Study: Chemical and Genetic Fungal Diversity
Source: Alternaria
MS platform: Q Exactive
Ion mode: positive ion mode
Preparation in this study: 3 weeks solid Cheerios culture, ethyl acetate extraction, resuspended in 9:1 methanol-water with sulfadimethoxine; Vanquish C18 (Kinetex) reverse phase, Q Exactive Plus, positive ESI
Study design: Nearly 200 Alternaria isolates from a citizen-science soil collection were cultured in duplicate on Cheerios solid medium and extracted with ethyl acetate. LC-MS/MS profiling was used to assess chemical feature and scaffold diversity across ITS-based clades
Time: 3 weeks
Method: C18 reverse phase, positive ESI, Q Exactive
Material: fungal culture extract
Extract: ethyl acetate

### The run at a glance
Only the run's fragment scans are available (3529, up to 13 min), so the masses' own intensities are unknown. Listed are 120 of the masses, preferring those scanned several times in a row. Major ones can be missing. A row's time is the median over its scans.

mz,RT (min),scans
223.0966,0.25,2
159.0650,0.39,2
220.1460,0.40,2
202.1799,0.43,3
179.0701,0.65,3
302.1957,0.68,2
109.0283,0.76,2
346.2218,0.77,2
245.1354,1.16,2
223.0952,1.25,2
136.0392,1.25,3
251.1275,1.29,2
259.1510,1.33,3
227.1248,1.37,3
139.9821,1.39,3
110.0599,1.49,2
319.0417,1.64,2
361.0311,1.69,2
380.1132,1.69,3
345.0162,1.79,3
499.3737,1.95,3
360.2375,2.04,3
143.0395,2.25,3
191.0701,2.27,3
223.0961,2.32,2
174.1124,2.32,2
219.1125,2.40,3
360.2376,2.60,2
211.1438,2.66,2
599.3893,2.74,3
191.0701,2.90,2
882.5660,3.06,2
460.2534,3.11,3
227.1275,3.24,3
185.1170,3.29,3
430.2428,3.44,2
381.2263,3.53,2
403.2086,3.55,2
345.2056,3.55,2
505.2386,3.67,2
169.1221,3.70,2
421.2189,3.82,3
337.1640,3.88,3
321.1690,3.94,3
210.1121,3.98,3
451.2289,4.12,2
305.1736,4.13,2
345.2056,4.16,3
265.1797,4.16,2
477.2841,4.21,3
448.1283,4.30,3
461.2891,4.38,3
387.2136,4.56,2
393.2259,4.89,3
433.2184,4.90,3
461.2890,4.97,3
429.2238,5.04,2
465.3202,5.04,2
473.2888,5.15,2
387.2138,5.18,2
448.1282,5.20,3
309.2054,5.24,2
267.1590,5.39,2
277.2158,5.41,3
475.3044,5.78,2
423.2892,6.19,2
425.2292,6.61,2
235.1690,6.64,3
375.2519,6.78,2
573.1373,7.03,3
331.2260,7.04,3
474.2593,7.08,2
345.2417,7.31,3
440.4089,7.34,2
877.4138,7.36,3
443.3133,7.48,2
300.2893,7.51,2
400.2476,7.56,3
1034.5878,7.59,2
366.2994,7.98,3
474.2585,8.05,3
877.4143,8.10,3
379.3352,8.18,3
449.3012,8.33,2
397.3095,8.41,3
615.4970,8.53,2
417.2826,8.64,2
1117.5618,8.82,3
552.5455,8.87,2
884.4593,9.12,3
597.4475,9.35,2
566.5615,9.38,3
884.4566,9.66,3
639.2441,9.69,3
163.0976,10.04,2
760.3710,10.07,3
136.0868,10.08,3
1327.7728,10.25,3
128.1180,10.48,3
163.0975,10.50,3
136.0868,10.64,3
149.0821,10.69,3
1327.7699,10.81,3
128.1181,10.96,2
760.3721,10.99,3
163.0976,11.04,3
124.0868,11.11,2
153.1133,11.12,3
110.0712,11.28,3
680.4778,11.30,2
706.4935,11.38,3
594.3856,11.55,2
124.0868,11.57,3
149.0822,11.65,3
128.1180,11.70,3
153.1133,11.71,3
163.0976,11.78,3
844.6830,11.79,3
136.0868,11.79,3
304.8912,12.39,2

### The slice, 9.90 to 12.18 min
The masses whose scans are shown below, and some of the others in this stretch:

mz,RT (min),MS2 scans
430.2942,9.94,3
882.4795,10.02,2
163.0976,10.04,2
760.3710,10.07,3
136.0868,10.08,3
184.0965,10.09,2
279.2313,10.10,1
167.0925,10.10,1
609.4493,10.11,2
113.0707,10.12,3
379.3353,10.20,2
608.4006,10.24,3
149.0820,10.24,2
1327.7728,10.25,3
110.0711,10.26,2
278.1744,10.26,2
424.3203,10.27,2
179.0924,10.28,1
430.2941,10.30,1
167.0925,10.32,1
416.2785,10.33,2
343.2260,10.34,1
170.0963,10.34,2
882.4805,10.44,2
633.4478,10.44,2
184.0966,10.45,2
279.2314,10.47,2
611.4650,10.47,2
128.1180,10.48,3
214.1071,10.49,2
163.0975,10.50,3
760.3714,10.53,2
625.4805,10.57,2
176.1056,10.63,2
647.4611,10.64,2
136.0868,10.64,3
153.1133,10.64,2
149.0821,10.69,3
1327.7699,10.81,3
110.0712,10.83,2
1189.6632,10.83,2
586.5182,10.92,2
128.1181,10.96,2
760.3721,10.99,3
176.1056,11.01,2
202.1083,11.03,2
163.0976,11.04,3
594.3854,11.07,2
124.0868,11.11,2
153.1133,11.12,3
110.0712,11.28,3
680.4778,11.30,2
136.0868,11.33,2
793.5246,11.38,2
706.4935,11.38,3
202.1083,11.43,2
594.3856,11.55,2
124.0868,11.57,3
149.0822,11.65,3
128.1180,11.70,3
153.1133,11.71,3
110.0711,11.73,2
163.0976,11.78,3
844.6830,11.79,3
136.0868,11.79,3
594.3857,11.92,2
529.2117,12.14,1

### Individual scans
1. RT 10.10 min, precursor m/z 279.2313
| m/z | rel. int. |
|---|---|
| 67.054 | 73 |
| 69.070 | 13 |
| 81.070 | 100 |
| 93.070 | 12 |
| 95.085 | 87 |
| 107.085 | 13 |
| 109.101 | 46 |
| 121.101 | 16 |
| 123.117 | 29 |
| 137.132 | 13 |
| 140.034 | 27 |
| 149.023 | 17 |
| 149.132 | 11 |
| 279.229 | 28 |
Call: Composition C18H31O2+; not identified further.
Annotated peaks:
  m/z 67.054 C5H7+
  m/z 69.070 C5H9+
  m/z 81.070 C6H9+
  m/z 93.070 C7H9+
  m/z 95.085 C7H11+
  m/z 107.085 C8H11+
  m/z 109.101 C8H13+
  m/z 123.117 C9H15+
  m/z 137.132 C10H17+
  m/z 149.132 C11H17+
  m/z 279.229 C18H31O2+ precursor

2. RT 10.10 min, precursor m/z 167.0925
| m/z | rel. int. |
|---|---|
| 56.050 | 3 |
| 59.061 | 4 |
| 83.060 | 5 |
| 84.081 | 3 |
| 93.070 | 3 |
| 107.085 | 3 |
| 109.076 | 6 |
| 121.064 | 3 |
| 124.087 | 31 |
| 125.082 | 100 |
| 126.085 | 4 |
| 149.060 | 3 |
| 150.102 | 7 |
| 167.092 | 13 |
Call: Ion C7H11N4O+, likely [M+H]+ of C7H10N4O; structure open.
Annotated peaks:
  m/z 59.061 C2H7N2+
  m/z 83.060 C4H7N2+
  m/z 109.076 C6H9N2+
  m/z 124.087 C6H10N3+
  m/z 125.082 C5H9N4+
  m/z 167.092 C7H11N4O+ precursor
Chance of each structure for C7H10N4O [M+H]+:
  CC(=O)Nc1nc(C)nc(C)n1 (in silico) 0.06
  CC(=O)Nc1nnc(C)c(C)n1 (in silico) 0.05
  N-[6-(methylamino)pyrimidin-4-yl]acetamide, CNc1cc(NC(C)=O)ncn1 0.04
  something else 0.85

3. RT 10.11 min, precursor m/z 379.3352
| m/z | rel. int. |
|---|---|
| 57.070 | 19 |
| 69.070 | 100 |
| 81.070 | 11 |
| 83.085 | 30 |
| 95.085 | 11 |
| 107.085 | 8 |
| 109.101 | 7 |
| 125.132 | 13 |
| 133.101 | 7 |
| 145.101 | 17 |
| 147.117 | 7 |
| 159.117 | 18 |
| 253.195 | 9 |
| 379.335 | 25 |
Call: Composition C28H43+; not identified further.
Annotated peaks:
  m/z 57.070 C4H9+
  m/z 69.070 C5H9+
  m/z 81.070 C6H9+
  m/z 83.085 C6H11+
  m/z 95.085 C7H11+
  m/z 107.085 C8H11+
  m/z 109.101 C8H13+
  m/z 125.132 C9H17+
  m/z 133.101 C10H13+
  m/z 145.101 C11H13+
  m/z 147.117 C11H15+
  m/z 159.117 C12H15+
  m/z 253.195 C19H25+
  m/z 379.335 C28H43+ precursor
Chance of each structure:
  Ergosterol, CC(C)C(C)C=CC(C)C1CCC2C3=CC=C4CC(O)CCC4(C)C3CCC21C as [M+H-H2O]+ 0.26
  CC(C)C(C)C=CC(C)C1CCC2C3C(O)C=C4CC(O)CCC4(C)C3CCC12C as [M+H-2H2O]+ 0.08
  CC1=C(C=CC2=CCCC3(C)C2CCC3C(C)C=CC(C)C(C)C)CC(O)CC1 as [M+H-H2O]+ 0.04
  ergosta-7,22-diene-3beta,6beta-diol, CC(C)C(C)C=CC(C)C1CCC2C3=CC(O)C4CC(O)CCC4(C)C3CCC21C as [M+H-2H2O]+ 0.03
  something else 0.59

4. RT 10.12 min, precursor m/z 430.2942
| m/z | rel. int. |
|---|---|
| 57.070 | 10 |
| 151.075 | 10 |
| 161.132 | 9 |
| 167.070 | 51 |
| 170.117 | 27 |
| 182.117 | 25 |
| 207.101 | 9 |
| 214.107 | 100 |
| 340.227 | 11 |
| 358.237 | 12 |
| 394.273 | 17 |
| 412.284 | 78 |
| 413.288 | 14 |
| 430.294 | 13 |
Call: C26H39NO4, [M+H]+: CCC(C)c1c(O)c(C(=O)C2C3C(C)CC(C)CC3C=CC2C2(C)OC2C)c(O)n1C or an isomer (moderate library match).
Annotated peaks:
  m/z 57.070 C4H9+
  m/z 161.132 C12H17+
  m/z 170.117 C9H16NO2+
  m/z 182.117 C10H16NO2+
  m/z 214.107 C10H16NO4+
  m/z 340.227 C22H30NO2+
  m/z 358.237 C22H32NO3+
  m/z 394.273 C26H36NO2+
  m/z 412.284 C26H38NO3+
  m/z 430.294 C26H40NO4+ precursor

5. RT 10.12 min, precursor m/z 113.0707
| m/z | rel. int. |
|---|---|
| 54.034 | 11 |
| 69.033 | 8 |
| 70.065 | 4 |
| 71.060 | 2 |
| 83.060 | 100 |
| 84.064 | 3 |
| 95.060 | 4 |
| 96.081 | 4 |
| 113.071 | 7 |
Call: Composition C5H9N2O+; not identified further.
Annotated peaks:
  m/z 54.034 C3H4N+
  m/z 69.033 C4H5O+
  m/z 70.065 C4H8N+
  m/z 83.060 C4H7N2+
  m/z 113.071 C5H9N2O+ precursor

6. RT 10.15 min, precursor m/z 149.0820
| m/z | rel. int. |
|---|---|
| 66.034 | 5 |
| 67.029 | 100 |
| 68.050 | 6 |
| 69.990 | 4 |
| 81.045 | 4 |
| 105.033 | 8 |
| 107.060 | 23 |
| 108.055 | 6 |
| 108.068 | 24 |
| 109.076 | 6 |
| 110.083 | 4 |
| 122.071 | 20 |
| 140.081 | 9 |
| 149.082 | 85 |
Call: Composition C7H9N4+; not identified further.
Annotated peaks:
  m/z 66.034 C4H4N+
  m/z 67.029 C3H3N2+
  m/z 68.050 C4H6N+
  m/z 107.060 C6H7N2+
  m/z 108.055 C5H6N3+
  m/z 108.068 C6H8N2+•
  m/z 109.076 C6H9N2+
  m/z 122.071 C6H8N3+
  m/z 149.082 C7H9N4+ precursor

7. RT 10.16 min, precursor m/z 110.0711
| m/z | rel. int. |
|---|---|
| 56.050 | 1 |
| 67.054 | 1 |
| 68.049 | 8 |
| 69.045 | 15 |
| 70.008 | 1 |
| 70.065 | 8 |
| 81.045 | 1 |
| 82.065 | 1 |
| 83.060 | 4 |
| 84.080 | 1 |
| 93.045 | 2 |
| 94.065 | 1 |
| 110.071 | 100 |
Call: Composition C5H8N3+; not identified further.
Annotated peaks:
  m/z 56.050 C3H6N+
  m/z 68.049 C4H6N+
  m/z 69.045 C3H5N2+
  m/z 70.065 C4H8N+
  m/z 81.045 C4H5N2+
  m/z 83.060 C4H7N2+
  m/z 93.045 C5H5N2+
  m/z 110.071 C5H8N3+ precursor

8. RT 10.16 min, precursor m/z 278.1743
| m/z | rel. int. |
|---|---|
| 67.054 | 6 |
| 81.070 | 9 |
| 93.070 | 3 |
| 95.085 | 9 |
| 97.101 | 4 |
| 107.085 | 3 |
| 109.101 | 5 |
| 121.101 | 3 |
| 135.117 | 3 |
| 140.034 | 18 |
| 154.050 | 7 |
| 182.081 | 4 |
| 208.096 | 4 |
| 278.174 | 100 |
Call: Ion C16H24NO3+, likely [M+H]+ of C16H23NO3; structure open.
Annotated peaks:
  m/z 67.054 C5H7+
  m/z 81.070 C6H9+
  m/z 93.070 C7H9+
  m/z 95.085 C7H11+
  m/z 97.101 C7H13+
  m/z 107.085 C8H11+
  m/z 109.101 C8H13+
  m/z 135.117 C10H15+
  m/z 140.034 C6H6NO3+
  m/z 154.050 C7H8NO3+
  m/z 182.081 C9H12NO3+
  m/z 208.096 C11H14NO3+
  m/z 278.174 C16H24NO3+ precursor
Chance of each structure for C16H23NO3 [M+H]+:
  Cordypyridone B, C=CC1(C)CC(C)CC(C)C1c1c(O)ccn(O)c1=O 0.33
  CC1CC(C)C2c3c(ccn(O)c3=O)OC(C)C2(C)C1 0.16
  C=CCC1CC(C)CC(C)C1c1c(O)ccn(O)c1=O 0.12
  Hypocrellutin A, CC1CC(C)C2c3c(ccn(O)c3=O)OC(C)(C1)C2C 0.10
  something else 0.29

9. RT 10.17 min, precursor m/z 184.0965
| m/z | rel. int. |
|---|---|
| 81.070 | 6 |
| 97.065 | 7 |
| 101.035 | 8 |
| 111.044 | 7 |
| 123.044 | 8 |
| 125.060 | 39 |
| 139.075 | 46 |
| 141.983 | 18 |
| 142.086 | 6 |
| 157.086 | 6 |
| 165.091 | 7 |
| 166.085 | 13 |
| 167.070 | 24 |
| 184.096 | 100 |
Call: Composition C9H14NO3+; not identified further.
Annotated peaks:
  m/z 81.070 C6H9+
  m/z 97.065 C6H9O+
  m/z 111.044 C6H7O2+
  m/z 123.044 C7H7O2+
  m/z 125.060 C7H9O2+
  m/z 139.075 C8H11O2+
  m/z 142.086 C7H12NO2+
  m/z 157.086 C8H13O3+
  m/z 166.085 C9H12NO2+
  m/z 167.070 C9H11O3+
  m/z 184.096 C9H14NO3+ precursor

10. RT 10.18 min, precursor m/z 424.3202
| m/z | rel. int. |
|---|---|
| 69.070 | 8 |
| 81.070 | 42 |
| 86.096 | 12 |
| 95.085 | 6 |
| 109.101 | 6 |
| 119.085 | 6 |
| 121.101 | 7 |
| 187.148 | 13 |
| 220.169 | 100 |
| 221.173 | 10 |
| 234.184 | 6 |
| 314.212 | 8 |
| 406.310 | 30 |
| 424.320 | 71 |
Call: Composition C28H42NO2+; not identified further.
Annotated peaks:
  m/z 69.070 C5H9+
  m/z 81.070 C6H9+
  m/z 86.096 C5H12N+
  m/z 95.085 C7H11+
  m/z 109.101 C8H13+
  m/z 119.085 C9H11+
  m/z 187.148 C14H19+
  m/z 220.169 C14H22NO+
  m/z 234.184 C15H24NO+
  m/z 314.212 C20H28NO2+
  m/z 406.310 C28H40NO+
  m/z 424.320 C28H42NO2+ precursor

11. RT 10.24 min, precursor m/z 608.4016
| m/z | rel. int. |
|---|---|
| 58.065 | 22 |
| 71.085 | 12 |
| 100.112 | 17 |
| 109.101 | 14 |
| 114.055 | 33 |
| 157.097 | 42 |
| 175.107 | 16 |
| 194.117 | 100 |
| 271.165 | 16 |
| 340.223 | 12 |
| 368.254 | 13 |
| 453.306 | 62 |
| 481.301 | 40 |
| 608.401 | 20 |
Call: Ion C31H54N5O7+, likely [M+H]+ of C31H53N5O7; structure open.
Annotated peaks:
  m/z 58.065 C3H8N+
  m/z 71.085 C5H11+
  m/z 100.112 C6H14N+
  m/z 109.101 C8H13+
  m/z 114.055 C5H8NO2+
  m/z 157.097 C7H13N2O2+
  m/z 175.107 C7H15N2O3+
  m/z 194.117 C11H16NO2+
  m/z 271.165 C13H23N2O4+
  m/z 340.223 C17H30N3O4+
  m/z 368.254 C19H34N3O4+
  m/z 453.306 C23H41N4O5+
  m/z 481.301 C24H41N4O6+
  m/z 608.401 C31H54N5O7+ precursor
Chance of each structure for C31H53N5O7 [M+H]+:
  CCC(C)C1NC(=O)C2CCCN2C(=O)C(C(C)CC)OC(=O)CCNC(=O)C(C)N(C)C(=O)C(C(C)CC)N(C)C1=O 0.10
  CCC(C)C1N=C(O)C2CCCN2C(=O)C(CC(C)C)OC(=O)CCN=C(O)C(C)N(C)C(=O)C(C(C)CC)N(C)C1=O 0.06
  something else 0.84

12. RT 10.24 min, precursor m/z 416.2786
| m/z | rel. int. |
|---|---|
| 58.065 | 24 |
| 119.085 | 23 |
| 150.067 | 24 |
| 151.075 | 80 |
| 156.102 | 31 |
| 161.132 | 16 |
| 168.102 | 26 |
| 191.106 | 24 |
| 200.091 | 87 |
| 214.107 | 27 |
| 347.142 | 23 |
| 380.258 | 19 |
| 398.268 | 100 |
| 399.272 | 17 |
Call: Ion C25H38NO4+, likely [M+H]+ of C25H37NO4; structure open.
Annotated peaks:
  m/z 58.065 C3H8N+
  m/z 119.085 C9H11+
  m/z 150.067 C9H10O2+•
  m/z 151.075 C9H11O2+
  m/z 156.102 C8H14NO2+
  m/z 161.132 C12H17+
  m/z 168.102 C9H14NO2+
  m/z 191.106 C12H15O2+
  m/z 200.091 C9H14NO4+
  m/z 214.107 C10H16NO4+
  m/z 380.258 C25H34NO2+
  m/z 398.268 C25H36NO3+
Chance of each structure for C25H37NO4 [M+H]+:
  CC1CC(C)C2C(C=CC(C3(C)OC3C)C2C(=O)C2=C(O)C(C(C)C)N(C)C2=O)C1 0.36
  something else 0.64

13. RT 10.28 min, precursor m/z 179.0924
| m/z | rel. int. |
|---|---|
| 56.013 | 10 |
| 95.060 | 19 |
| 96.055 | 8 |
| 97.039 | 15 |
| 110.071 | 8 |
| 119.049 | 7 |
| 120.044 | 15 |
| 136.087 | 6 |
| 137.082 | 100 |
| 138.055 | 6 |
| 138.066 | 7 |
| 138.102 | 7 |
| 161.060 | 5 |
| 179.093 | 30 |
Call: Composition C8H11N4O+; not identified further.
Annotated peaks:
  m/z 56.013 C2H2NO+
  m/z 95.060 C5H7N2+
  m/z 96.055 C4H6N3+
  m/z 97.039 C4H5N2O+
  m/z 110.071 C5H8N3+
  m/z 120.044 C7H6NO+
  m/z 136.087 C7H10N3+
  m/z 137.082 C6H9N4+
  m/z 138.066 C6H8N3O+
  m/z 179.093 C8H11N4O+ precursor

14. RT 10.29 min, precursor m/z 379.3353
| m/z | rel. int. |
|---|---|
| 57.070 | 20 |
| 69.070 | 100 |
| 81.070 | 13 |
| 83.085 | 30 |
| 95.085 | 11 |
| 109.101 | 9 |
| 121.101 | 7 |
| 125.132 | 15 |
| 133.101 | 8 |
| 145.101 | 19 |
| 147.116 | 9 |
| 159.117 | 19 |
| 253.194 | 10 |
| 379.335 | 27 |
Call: Composition C28H43+; not identified further. Class: Steroids and steroid derivatives.
Annotated peaks:
  m/z 57.070 C4H9+
  m/z 69.070 C5H9+
  m/z 81.070 C6H9+
  m/z 83.085 C6H11+
  m/z 95.085 C7H11+
  m/z 109.101 C8H13+
  m/z 125.132 C9H17+
  m/z 133.101 C10H13+
  m/z 145.101 C11H13+
  m/z 147.116 C11H15+
  m/z 159.117 C12H15+
  m/z 253.194 C19H25+
  m/z 379.335 C28H43+ precursor
Chance of each structure:
  Ergosterol, CC(C)C(C)C=CC(C)C1CCC2C3=CC=C4CC(O)CCC4(C)C3CCC21C as [M+H-H2O]+ 0.26
  CC(C)C(C)C=CC(C)C1CCC2C3C(O)C=C4CC(O)CCC4(C)C3CCC12C as [M+H-2H2O]+ 0.08
  CC1=C(C=CC2=CCCC3(C)C2CCC3C(C)C=CC(C)C(C)C)CC(O)CC1 as [M+H-H2O]+ 0.04
  ergosta-7,22-diene-3beta,6beta-diol, CC(C)C(C)C=CC(C)C1CCC2C3=CC(O)C4CC(O)CCC4(C)C3CCC21C as [M+H-2H2O]+ 0.03
  something else 0.59

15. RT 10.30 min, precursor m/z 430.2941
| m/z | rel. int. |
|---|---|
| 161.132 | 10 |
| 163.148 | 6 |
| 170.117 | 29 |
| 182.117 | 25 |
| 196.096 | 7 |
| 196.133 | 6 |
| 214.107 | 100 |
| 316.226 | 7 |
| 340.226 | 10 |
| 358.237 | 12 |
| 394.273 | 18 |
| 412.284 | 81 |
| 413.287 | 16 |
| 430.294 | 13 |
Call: C26H39NO4, [M+H]+, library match (level 2). SMILES CCC(C)c1c(O)c(C(=O)C2C3C(C)CC(C)CC3C=CC2C2(C)OC2C)c(O)n1C.
Annotated peaks:
  m/z 161.132 C12H17+
  m/z 163.148 C12H19+
  m/z 170.117 C9H16NO2+ (piece *c1c(O)c(C(C)CC)n(C)c1O)
  m/z 182.117 C10H16NO2+
  m/z 196.096 C10H14NO3+ (piece *C(=O)c1c(O)c(C(C)CC)n(C)c1O)
  m/z 196.133 C11H18NO2+
  m/z 214.107 C10H16NO4+
  m/z 316.226 C20H30NO2+
  m/z 340.226 C22H30NO2+
  m/z 358.237 C22H32NO3+ (piece *C1C=CC2CC(C)CC(C)C2C1C(=O)c1c(O)c(C(C)CC)n(C)c1O)
  m/z 394.273 C26H36NO2+
  m/z 412.284 C26H38NO3+
  m/z 430.294 C26H40NO4+ precursor

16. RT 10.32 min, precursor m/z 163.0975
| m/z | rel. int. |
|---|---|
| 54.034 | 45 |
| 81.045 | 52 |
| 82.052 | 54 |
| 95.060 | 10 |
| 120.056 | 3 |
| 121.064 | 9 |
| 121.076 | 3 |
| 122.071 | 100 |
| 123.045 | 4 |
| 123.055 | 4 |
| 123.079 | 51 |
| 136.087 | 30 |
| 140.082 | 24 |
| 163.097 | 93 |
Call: Composition C8H11N4+; not identified further.
Annotated peaks:
  m/z 54.034 C3H4N+
  m/z 81.045 C4H5N2+
  m/z 95.060 C5H7N2+
  m/z 122.071 C6H8N3+
  m/z 123.079 C6H9N3+•
  m/z 136.087 C7H10N3+
  m/z 163.097 C8H11N4+ precursor

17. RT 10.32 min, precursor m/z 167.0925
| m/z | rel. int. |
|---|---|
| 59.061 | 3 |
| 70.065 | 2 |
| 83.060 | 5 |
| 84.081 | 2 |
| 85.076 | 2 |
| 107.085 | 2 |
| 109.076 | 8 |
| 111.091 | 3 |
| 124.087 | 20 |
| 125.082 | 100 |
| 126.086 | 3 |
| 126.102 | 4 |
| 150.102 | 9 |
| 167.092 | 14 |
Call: Ion C7H11N4O+, likely [M+H]+ of C7H10N4O; structure open. Class: Organonitrogen compounds.
Annotated peaks:
  m/z 83.060 C4H7N2+
  m/z 109.076 C6H9N2+
  m/z 124.087 C6H10N3+
  m/z 125.082 C5H9N4+
  m/z 167.092 C7H11N4O+ precursor
Chance of each structure for C7H10N4O [M+H]+:
  CC(=O)Nc1nc(C)nc(C)n1 (in silico) 0.06
  CC(=O)Nc1nnc(C)c(C)n1 (in silico) 0.05
  N-[6-(methylamino)pyrimidin-4-yl]acetamide, CNc1cc(NC(C)=O)ncn1 0.04
  something else 0.85

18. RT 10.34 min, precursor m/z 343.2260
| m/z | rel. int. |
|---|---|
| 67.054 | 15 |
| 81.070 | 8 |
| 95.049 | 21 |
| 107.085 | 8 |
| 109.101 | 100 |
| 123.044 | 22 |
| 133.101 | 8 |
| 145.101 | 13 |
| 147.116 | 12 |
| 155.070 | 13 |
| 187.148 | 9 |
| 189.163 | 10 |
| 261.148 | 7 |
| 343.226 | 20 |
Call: Composition C22H31O3+; not identified further.
Annotated peaks:
  m/z 67.054 C5H7+
  m/z 81.070 C6H9+
  m/z 95.049 C6H7O+
  m/z 107.085 C8H11+
  m/z 109.101 C8H13+
  m/z 123.044 C7H7O2+
  m/z 133.101 C10H13+
  m/z 145.101 C11H13+
  m/z 147.116 C11H15+
  m/z 155.070 C8H11O3+
  m/z 187.148 C14H19+
  m/z 189.163 C14H21+
  m/z 261.148 C16H21O3+
  m/z 343.226 C22H31O3+ precursor

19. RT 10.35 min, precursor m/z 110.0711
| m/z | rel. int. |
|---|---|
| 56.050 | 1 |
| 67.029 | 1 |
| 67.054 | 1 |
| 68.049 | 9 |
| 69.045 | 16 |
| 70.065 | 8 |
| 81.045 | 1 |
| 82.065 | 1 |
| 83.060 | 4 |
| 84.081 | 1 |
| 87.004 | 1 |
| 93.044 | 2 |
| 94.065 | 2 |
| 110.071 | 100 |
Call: Composition C5H8N3+; not identified further.
Annotated peaks:
  m/z 56.050 C3H6N+
  m/z 68.049 C4H6N+
  m/z 69.045 C3H5N2+
  m/z 70.065 C4H8N+
  m/z 81.045 C4H5N2+
  m/z 83.060 C4H7N2+
  m/z 93.044 C5H5N2+
  m/z 110.071 C5H8N3+ precursor

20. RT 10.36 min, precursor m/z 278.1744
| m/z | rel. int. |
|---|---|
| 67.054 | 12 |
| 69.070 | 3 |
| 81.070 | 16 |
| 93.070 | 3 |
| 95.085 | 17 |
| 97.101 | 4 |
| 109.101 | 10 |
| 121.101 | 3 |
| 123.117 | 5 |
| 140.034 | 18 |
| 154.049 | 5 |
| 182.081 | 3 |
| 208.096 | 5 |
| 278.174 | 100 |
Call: Ion C16H24NO3+, likely [M+H]+ of C16H23NO3; structure open.
Annotated peaks:
  m/z 67.054 C5H7+
  m/z 69.070 C5H9+
  m/z 81.070 C6H9+
  m/z 93.070 C7H9+
  m/z 95.085 C7H11+
  m/z 97.101 C7H13+
  m/z 109.101 C8H13+
  m/z 123.117 C9H15+
  m/z 140.034 C6H6NO3+
  m/z 154.049 C7H8NO3+
  m/z 182.081 C9H12NO3+
  m/z 208.096 C11H14NO3+
  m/z 278.174 C16H24NO3+ precursor
Chance of each structure for C16H23NO3 [M+H]+:
  Cordypyridone B, C=CC1(C)CC(C)CC(C)C1c1c(O)ccn(O)c1=O 0.18
  CC1CC(C)C2c3c(ccn(O)c3=O)OC(C)C2(C)C1 0.08
  Asperpyridone A, COn1ccc2c(c1=O)C1C(C)CC(C)CC1C(C)O2 0.04
  Hypocrellutin A, CC1CC(C)C2c3c(ccn(O)c3=O)OC(C)(C1)C2C 0.04
  Methyl pyridoxatin, C=CC1CC(C)CC(C)C1c1c(O)ccn(OC)c1=O 0.03
  something else 0.63

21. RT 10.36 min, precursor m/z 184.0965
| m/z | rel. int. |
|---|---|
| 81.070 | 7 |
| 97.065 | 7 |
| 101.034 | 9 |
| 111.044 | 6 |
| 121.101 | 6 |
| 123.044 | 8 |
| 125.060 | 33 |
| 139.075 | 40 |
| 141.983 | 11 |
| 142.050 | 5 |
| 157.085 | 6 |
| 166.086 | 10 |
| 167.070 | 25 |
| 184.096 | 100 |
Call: Composition C9H14NO3+; not identified further.
Annotated peaks:
  m/z 81.070 C6H9+
  m/z 97.065 C6H9O+
  m/z 111.044 C6H7O2+
  m/z 123.044 C7H7O2+
  m/z 125.060 C7H9O2+
  m/z 139.075 C8H11O2+
  m/z 142.050 C6H8NO3+
  m/z 157.085 C8H13O3+
  m/z 166.086 C9H12NO2+
  m/z 167.070 C9H11O3+
  m/z 184.096 C9H14NO3+ precursor

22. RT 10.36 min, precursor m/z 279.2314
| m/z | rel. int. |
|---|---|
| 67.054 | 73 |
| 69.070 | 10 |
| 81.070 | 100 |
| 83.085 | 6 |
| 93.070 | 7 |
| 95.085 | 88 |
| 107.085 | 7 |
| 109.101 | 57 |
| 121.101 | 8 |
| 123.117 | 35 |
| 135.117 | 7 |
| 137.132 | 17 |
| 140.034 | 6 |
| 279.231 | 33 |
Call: Composition C18H31O2+; not identified further.
Annotated peaks:
  m/z 67.054 C5H7+
  m/z 69.070 C5H9+
  m/z 81.070 C6H9+
  m/z 83.085 C6H11+
  m/z 93.070 C7H9+
  m/z 95.085 C7H11+
  m/z 107.085 C8H11+
  m/z 109.101 C8H13+
  m/z 123.117 C9H15+
  m/z 135.117 C10H15+
  m/z 137.132 C10H17+
  m/z 279.231 C18H31O2+ precursor

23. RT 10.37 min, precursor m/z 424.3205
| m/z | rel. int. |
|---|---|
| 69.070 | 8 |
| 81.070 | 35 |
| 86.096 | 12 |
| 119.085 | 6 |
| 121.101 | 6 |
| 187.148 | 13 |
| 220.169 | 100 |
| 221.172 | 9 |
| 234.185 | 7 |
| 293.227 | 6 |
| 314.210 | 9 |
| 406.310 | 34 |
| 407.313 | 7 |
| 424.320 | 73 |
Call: Composition C28H42NO2+; not identified further.
Annotated peaks:
  m/z 69.070 C5H9+
  m/z 81.070 C6H9+
  m/z 86.096 C5H12N+
  m/z 119.085 C9H11+
  m/z 187.148 C14H19+
  m/z 220.169 C14H22NO+
  m/z 234.185 C15H24NO+
  m/z 314.210 C20H28NO2+
  m/z 406.310 C28H40NO+
  m/z 424.320 C28H42NO2+ precursor

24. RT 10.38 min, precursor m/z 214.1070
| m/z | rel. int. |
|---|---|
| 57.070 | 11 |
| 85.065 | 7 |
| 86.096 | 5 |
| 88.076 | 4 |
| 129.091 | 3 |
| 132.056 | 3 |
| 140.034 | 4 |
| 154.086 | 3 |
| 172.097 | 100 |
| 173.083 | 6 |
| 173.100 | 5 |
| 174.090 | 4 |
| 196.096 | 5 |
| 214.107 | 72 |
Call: Composition C10H16NO4+; not identified further.
Annotated peaks:
  m/z 57.070 C4H9+
  m/z 85.065 C5H9O+
  m/z 86.096 C5H12N+
  m/z 88.076 C4H10NO+
  m/z 172.097 C8H14NO3+
  m/z 196.096 C10H14NO3+
  m/z 214.107 C10H16NO4+ precursor

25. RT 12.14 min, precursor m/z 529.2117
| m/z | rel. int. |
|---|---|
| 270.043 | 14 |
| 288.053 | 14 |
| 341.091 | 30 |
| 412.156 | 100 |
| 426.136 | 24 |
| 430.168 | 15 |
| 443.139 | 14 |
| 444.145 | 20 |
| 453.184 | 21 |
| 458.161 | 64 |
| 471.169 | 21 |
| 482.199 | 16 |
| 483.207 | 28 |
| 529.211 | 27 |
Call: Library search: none. Formula candidates: C34H29N2O4+, score 0.70. If right, neutral C34H28N2O4, [M+H]+. Under C34H29N2O4+: assigned product ions: 483.207 C33H27N2O2+, 471.169 C31H23N2O3+, 453.184 C33H25O2+, 443.139 C29H19N2O3+, 341.091 C21H13N2O3+. Mass differences fit CH2O2 to 483.207.

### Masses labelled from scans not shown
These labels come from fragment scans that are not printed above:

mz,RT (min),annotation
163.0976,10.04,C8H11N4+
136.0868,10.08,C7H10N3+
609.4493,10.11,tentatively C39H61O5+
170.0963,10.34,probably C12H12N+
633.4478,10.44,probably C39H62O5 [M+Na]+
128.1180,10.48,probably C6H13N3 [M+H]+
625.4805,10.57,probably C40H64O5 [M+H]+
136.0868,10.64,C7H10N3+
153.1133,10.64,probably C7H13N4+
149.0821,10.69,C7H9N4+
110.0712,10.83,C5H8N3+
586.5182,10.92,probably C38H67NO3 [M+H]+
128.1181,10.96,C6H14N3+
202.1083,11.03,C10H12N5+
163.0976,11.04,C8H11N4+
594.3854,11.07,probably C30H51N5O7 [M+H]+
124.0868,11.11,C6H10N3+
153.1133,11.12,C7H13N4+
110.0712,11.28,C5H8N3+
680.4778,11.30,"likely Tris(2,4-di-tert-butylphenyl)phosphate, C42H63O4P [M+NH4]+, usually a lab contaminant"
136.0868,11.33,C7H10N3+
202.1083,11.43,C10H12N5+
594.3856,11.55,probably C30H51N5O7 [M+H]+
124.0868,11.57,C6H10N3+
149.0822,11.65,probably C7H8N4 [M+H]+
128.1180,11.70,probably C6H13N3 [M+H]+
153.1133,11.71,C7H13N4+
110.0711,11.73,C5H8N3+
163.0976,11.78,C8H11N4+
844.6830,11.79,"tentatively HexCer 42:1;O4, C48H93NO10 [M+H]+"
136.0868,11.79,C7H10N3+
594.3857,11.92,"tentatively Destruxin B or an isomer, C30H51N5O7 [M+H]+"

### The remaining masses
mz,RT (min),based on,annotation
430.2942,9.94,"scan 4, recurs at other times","tentatively CCC(C)c1c(O)c(C(=O)C2C3C(C)CC(C)CC3C=CC2C2(C)OC2C)c(O)n1C or an isomer, C26H39NO4 [M+H]+ (perhaps background, or a peak's tail)"
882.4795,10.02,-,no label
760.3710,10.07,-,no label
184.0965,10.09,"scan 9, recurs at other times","C9H14NO3+ (perhaps background, or a peak's tail)"
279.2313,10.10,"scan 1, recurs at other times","C18H31O2+ (perhaps background, or a peak's tail)"
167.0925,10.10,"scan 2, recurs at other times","probably C7H10N4O [M+H]+ (perhaps background, or a peak's tail)"
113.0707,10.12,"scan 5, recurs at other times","C5H9N2O+ (perhaps background, or a peak's tail)"
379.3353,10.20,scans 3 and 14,C28H43+
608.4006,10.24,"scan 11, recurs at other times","probably C31H53N5O7 [M+H]+ (perhaps background, or a peak's tail)"
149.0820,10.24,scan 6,C7H9N4+
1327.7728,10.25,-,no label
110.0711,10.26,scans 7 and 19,C5H8N3+
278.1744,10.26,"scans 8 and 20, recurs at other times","probably C16H23NO3 [M+H]+ (perhaps background, or a peak's tail)"
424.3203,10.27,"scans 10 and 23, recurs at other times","C28H42NO2+ (perhaps background, or a peak's tail)"
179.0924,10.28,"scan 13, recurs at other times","C8H11N4O+ (perhaps background, or a peak's tail)"
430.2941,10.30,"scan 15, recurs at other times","putatively CCC(C)c1c(O)c(C(=O)C2C3C(C)CC(C)CC3C=CC2C2(C)OC2C)c(O)n1C, C26H39NO4 [M+H]+ (perhaps background, or a peak's tail)"
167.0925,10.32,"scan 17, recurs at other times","probably C7H10N4O [M+H]+ (perhaps background, or a peak's tail)"
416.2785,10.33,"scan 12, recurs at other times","probably C25H37NO4 [M+H]+ (perhaps background, or a peak's tail)"
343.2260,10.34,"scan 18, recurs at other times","C22H31O3+ (perhaps background, or a peak's tail)"
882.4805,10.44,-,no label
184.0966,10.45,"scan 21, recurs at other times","C9H14NO3+ (perhaps background, or a peak's tail)"
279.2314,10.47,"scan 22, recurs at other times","C18H31O2+ (perhaps background, or a peak's tail)"
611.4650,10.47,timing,probably [M+H]+ of the molecule that gives 633.4478 (C39H62O5)
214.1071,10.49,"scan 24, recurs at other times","C10H16NO4+ (perhaps background, or a peak's tail)"
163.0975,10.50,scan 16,C8H11N4+
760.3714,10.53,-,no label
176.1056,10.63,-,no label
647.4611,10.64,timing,probably [M+Na]+ of the molecule that gives 625.4805 (C40H64O5)
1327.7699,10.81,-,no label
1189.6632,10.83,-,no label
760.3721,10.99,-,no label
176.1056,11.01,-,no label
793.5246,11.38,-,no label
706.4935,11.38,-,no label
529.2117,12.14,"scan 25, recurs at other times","no label (perhaps background, or a peak's tail)"

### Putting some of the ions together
- At 10.44 min, 2 masses probably come from one molecule, C39H62O5: 633.4478 [M+Na]+ and 611.4650 [M+H]+.
- At 10.57 min, 2 masses probably come from one molecule, C40H64O5: 625.4805 [M+H]+ and 647.4611 [M+Na]+.